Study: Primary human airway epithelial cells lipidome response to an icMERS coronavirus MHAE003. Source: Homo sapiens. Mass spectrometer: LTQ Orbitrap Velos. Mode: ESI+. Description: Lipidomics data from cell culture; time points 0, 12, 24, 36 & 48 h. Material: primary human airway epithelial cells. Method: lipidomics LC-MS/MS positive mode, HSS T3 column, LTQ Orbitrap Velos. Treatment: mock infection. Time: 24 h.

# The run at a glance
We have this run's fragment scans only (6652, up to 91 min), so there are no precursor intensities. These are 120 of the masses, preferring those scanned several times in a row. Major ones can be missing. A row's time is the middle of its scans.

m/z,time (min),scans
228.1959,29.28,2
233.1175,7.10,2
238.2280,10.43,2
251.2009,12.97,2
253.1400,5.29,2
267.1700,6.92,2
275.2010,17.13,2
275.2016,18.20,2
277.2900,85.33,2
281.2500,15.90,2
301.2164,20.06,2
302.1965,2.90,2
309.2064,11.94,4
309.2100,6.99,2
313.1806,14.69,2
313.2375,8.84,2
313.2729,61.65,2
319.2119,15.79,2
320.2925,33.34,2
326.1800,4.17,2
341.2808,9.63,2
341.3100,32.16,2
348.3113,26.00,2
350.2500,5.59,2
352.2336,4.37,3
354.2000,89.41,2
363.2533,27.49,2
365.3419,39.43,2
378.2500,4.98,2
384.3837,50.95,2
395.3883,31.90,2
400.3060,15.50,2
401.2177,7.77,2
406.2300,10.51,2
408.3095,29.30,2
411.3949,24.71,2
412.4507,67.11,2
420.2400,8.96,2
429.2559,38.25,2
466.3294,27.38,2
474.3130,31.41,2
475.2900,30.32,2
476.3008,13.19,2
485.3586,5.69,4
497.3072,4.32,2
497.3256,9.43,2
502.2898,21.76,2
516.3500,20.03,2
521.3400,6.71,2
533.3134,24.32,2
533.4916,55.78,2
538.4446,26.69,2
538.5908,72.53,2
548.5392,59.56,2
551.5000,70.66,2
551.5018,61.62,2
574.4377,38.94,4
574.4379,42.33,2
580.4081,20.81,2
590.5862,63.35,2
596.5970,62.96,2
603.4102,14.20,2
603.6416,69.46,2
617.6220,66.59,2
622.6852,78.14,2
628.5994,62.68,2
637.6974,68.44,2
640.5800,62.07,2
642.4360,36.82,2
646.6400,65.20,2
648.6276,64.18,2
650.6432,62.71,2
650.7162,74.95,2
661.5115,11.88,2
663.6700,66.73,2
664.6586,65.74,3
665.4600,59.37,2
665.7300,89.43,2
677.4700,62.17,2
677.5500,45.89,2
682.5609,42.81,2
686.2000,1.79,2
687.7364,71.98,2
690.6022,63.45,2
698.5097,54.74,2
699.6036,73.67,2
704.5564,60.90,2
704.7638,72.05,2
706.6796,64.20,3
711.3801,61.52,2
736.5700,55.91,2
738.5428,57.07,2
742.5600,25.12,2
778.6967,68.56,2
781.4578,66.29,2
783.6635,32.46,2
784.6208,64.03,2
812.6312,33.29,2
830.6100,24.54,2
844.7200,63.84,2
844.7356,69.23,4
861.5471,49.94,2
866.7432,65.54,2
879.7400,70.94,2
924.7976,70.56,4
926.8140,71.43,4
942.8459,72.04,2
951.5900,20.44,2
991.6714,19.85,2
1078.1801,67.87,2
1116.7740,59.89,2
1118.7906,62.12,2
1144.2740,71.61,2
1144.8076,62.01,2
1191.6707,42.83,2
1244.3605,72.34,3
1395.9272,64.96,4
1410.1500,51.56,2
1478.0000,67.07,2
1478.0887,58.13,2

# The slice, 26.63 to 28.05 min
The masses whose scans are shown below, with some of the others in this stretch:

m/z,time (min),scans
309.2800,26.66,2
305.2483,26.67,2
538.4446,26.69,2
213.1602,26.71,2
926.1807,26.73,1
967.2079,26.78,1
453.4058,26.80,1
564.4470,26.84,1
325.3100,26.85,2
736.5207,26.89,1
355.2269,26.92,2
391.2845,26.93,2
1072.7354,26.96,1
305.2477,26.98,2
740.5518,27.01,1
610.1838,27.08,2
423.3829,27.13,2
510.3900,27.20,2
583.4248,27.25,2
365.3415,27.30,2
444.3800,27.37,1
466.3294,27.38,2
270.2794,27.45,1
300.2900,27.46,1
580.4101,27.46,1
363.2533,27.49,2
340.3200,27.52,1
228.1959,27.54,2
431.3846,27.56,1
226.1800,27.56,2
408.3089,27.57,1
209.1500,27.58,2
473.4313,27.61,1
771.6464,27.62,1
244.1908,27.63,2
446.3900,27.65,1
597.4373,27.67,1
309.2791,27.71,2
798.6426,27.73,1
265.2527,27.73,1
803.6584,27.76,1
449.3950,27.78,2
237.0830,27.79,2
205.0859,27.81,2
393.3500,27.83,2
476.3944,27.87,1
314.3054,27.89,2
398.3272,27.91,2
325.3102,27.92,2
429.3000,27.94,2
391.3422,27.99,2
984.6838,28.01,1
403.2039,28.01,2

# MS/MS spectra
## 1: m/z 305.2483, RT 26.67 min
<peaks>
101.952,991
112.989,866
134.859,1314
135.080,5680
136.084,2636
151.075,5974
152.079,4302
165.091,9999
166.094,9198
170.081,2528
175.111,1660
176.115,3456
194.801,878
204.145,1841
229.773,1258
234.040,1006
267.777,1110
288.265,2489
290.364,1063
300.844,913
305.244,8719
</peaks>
Composition C20H33O2+; not identified further.

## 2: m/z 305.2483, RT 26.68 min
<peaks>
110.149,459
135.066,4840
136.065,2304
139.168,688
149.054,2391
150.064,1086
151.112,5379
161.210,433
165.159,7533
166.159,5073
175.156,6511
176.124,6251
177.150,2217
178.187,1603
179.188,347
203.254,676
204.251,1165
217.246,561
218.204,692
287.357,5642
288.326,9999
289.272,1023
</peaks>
Composition C20H33O2+; not identified further. A better scan would help confirm this. Some main peaks are unassigned, so the spectrum may be mixed.

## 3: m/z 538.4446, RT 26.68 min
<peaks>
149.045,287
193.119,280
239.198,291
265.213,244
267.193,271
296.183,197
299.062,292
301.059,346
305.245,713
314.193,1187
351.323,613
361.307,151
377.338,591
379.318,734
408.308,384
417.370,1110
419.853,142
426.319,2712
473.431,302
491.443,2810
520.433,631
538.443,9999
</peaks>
Tentative composition C30H61NNaO5+. Estimated probability 0.63.
Annotated peaks: 149.045 = C5H9O5+; 193.119 = C10H18NaO2+; 239.198 = C13H28NaO2+; 265.213 = C15H30NaO2+; 267.193 = C14H28NaO3+; 296.183 = C14H27NNaO4+; 305.245 = C18H34NaO2+; 314.193 = C14H29NNaO5+; 351.323 = C21H44NaO2+ (loss of C9H17NO3); 361.307 = C22H42NaO2+ (loss of C8H19NO3); 377.338 = C23H46NaO2+ (loss of C7H15NO3); 379.318 = C22H44NaO3+ (loss of C8H17NO2); 408.308 = C22H43NNaO4+ (loss of C8H18O); 426.319 = C22H45NNaO5+ (loss of C8H16); 520.433 = C30H59NNaO4+ (loss of H2O); 538.443 = precursor

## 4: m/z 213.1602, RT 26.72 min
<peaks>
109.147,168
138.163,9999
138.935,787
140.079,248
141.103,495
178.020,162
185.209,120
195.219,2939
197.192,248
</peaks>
Composition C11H21N2O2+; not identified further. A better scan would help confirm this. Some main peaks are unassigned, so the spectrum may be mixed.

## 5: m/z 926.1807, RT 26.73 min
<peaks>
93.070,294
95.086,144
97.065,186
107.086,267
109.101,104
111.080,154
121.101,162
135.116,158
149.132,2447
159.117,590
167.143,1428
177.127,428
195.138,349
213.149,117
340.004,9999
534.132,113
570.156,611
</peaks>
Small ions: 159.117 C12H15+, 149.132 C11H17+.

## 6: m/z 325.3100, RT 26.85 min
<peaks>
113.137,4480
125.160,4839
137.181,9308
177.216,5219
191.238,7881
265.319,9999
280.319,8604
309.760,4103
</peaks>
Composition C21H41O2+; not identified further. A better scan would help confirm this.

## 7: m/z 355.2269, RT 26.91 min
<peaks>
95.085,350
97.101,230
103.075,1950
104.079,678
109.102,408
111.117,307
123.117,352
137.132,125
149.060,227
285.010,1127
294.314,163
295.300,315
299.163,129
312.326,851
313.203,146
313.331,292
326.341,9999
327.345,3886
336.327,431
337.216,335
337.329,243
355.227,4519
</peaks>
Tentative composition C23H31O3+. A better scan would help confirm this.

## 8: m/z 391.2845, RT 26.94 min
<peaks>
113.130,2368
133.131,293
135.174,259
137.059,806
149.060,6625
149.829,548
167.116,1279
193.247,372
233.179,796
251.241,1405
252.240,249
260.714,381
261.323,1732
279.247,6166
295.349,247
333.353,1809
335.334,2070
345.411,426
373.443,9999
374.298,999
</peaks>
Composition C24H39O4+; not identified further. A better scan would help confirm this. Some main peaks are unassigned, so the spectrum may be mixed.

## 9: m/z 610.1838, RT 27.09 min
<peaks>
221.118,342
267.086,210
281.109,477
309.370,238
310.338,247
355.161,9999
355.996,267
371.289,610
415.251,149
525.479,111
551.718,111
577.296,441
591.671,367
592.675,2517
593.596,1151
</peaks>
Likely siloxane background ion. A better scan would help confirm this. Estimated probability 0.93.

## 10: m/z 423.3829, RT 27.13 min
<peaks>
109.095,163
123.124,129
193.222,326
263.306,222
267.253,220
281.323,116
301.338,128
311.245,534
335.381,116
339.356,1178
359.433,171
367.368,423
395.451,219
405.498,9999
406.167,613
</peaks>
Composition C27H51O3+; not identified further. A better scan would help confirm this. Some main peaks are unassigned, so the spectrum may be mixed.

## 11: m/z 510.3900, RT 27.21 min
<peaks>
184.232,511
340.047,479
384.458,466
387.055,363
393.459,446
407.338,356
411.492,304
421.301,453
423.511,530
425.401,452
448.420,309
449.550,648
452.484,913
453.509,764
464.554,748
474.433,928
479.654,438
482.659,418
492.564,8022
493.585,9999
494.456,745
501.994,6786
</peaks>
Tentative composition C26H57NO6P+. Some main peaks are unassigned, so the spectrum may be mixed.

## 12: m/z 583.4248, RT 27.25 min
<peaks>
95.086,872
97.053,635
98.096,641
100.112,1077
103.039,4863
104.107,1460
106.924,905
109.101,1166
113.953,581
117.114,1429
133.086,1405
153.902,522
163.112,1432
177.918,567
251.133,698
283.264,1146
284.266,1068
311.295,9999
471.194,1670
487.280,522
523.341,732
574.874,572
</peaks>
Small ions: 117.114 C4H13N4+, 109.101 C8H13+, 104.107 C5H14NO+, 103.039 C4H7O3+, 100.112 C6H14N+, 98.096 C6H12N+, 95.086 C7H11+.

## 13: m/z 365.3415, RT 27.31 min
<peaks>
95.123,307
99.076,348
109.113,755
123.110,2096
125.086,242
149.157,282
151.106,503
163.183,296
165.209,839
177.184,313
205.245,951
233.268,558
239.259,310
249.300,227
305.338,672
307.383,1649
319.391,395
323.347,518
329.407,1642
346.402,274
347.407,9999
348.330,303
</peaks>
Composition C24H45O2+; not identified further. A better scan would help confirm this. Some main peaks are unassigned, so the spectrum may be mixed.

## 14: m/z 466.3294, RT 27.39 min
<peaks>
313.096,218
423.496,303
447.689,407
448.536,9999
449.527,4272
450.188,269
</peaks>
Composition C23H49NO6P+; not identified further. A better scan would help confirm this. Some main peaks are unassigned, so the spectrum may be mixed.

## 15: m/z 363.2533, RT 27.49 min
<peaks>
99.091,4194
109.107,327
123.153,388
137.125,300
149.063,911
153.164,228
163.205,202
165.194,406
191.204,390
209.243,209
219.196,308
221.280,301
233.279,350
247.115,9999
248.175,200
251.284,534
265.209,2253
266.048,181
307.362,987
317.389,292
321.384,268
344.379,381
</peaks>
Composition C22H35O4+; not identified further. A better scan would help confirm this. Some main peaks are unassigned, so the spectrum may be mixed.

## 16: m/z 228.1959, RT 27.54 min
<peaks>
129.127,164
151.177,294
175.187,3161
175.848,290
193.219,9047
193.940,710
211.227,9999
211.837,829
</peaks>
Composition C13H26NO2+; not identified further. A better scan would help confirm this. Some main peaks are unassigned, so the spectrum may be mixed.

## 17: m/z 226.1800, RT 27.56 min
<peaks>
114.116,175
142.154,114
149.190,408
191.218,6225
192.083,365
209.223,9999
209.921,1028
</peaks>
Tentative composition C13H24NO2+. Some main peaks are unassigned, so the spectrum may be mixed.

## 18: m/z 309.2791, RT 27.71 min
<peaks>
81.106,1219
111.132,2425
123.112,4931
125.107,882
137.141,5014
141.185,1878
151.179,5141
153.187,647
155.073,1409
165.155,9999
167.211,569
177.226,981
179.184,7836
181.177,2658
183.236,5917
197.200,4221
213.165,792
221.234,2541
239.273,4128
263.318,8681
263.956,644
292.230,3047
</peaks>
Composition C20H37O2+; not identified further. A better scan would help confirm this. Some main peaks are unassigned, so the spectrum may be mixed.

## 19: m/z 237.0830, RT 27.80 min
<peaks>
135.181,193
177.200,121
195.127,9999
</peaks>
Likely inorganic or metal-containing ion. A better scan would help confirm this. Estimated probability 0.91.

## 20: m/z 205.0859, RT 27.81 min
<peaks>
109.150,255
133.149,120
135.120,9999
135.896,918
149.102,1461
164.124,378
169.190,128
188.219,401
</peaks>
Composition C12H13O3+; not identified further. A better scan would help confirm this. Some main peaks are unassigned, so the spectrum may be mixed.

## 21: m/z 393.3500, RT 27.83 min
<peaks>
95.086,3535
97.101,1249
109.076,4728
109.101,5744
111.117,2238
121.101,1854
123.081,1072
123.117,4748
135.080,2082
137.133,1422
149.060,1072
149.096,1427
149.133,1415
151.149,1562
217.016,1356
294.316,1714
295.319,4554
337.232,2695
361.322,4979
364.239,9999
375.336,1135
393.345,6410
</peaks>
Small ions: 151.149 C11H19+, 149.133 C11H17+, 137.133 C10H17+, 123.117 C9H15+, 121.101 C9H13+, 111.117 C8H15+, 109.101 C8H13+, 109.076 C6H9N2+, 97.101 C7H13+, 95.086 C7H11+.

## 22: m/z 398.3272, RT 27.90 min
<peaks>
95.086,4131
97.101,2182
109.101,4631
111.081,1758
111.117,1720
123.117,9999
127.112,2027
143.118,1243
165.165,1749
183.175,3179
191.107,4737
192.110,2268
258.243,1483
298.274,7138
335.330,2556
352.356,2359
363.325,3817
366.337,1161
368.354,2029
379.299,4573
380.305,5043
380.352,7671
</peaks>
Small ions: 165.165 C12H21+, 123.117 C9H15+, 111.117 C8H15+, 109.101 C8H13+, 97.101 C7H13+, 95.086 C7H11+.

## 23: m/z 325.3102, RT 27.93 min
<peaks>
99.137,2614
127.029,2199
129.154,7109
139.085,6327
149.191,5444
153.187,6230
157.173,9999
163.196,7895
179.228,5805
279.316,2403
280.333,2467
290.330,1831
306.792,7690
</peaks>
Composition C21H41O2+; not identified further. A better scan would help confirm this. Some main peaks are unassigned, so the spectrum may be mixed.

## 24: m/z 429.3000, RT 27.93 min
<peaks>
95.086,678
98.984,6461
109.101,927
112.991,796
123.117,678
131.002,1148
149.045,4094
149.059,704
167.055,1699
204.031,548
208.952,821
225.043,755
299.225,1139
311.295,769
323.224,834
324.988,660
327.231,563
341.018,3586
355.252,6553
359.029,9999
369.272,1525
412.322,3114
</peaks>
Small ions: 123.117 C9H15+, 109.101 C8H13+, 95.086 C7H11+.

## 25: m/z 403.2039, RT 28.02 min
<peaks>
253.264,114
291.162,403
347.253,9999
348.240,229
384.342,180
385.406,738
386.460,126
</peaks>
Tentative composition C23H32O4P+. A better scan would help confirm this. Some main peaks are unassigned, so the spectrum may be mixed.

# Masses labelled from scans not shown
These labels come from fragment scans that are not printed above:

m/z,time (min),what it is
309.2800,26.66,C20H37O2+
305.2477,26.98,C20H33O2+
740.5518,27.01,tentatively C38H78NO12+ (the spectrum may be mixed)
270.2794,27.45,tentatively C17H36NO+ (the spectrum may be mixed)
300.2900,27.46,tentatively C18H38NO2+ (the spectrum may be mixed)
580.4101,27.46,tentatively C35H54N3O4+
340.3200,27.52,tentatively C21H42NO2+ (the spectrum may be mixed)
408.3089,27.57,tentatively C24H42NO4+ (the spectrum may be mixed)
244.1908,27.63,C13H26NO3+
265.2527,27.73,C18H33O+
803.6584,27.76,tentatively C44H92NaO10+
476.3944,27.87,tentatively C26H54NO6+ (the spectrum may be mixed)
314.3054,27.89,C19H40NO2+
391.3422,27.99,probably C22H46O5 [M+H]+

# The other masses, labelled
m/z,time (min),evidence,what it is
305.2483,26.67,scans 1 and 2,probably C20H33O2+
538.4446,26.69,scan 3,tentatively C30H61NNaO5+
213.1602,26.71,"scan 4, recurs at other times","probably C11H21N2O2+ (the spectrum may be mixed) (perhaps background, or a peak's tail)"
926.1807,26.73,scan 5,no label
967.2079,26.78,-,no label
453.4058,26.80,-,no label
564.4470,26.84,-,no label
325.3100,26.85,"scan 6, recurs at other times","probably C21H41O2+ (perhaps background, or a peak's tail)"
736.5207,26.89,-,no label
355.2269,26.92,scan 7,tentatively C23H31O3+
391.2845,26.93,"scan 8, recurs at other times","probably C24H39O4+ (the spectrum may be mixed) (perhaps background, or a peak's tail)"
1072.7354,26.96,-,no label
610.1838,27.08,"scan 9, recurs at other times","probably a siloxane background ion (perhaps background, or a peak's tail)"
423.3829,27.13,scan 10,probably C27H51O3+ (the spectrum may be mixed)
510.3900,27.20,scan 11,tentatively C26H57NO6P+ (the spectrum may be mixed)
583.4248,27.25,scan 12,no label
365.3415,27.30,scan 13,probably C24H45O2+ (the spectrum may be mixed)
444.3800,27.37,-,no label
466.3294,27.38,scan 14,probably C23H49NO6P+ (the spectrum may be mixed)
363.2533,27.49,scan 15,probably C22H35O4+ (the spectrum may be mixed)
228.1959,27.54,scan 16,probably C13H26NO2+ (the spectrum may be mixed)
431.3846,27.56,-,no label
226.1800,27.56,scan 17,tentatively C13H24NO2+ (the spectrum may be mixed)
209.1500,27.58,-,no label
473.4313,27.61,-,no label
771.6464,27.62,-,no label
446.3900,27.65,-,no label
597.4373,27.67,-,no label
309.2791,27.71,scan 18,probably C20H37O2+ (the spectrum may be mixed)
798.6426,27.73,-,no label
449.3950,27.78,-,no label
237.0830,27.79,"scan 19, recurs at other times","probably an inorganic or metal-containing ion (perhaps background, or a peak's tail)"
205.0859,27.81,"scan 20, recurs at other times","probably C12H13O3+ (the spectrum may be mixed) (perhaps background, or a peak's tail)"
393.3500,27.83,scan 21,no label
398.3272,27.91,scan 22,no label
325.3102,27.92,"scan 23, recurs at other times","probably C21H41O2+ (the spectrum may be mixed) (perhaps background, or a peak's tail)"
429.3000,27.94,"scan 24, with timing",probably [M+K]+ of the molecule that gives 391.3422 (C22H46O5)
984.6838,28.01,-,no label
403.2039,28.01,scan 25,tentatively C23H32O4P+ (the spectrum may be mixed)

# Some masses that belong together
- At 27.99 min, 2 masses probably come from one molecule, C22H46O5: 391.3422 [M+H]+ and 429.3000 [M+K]+.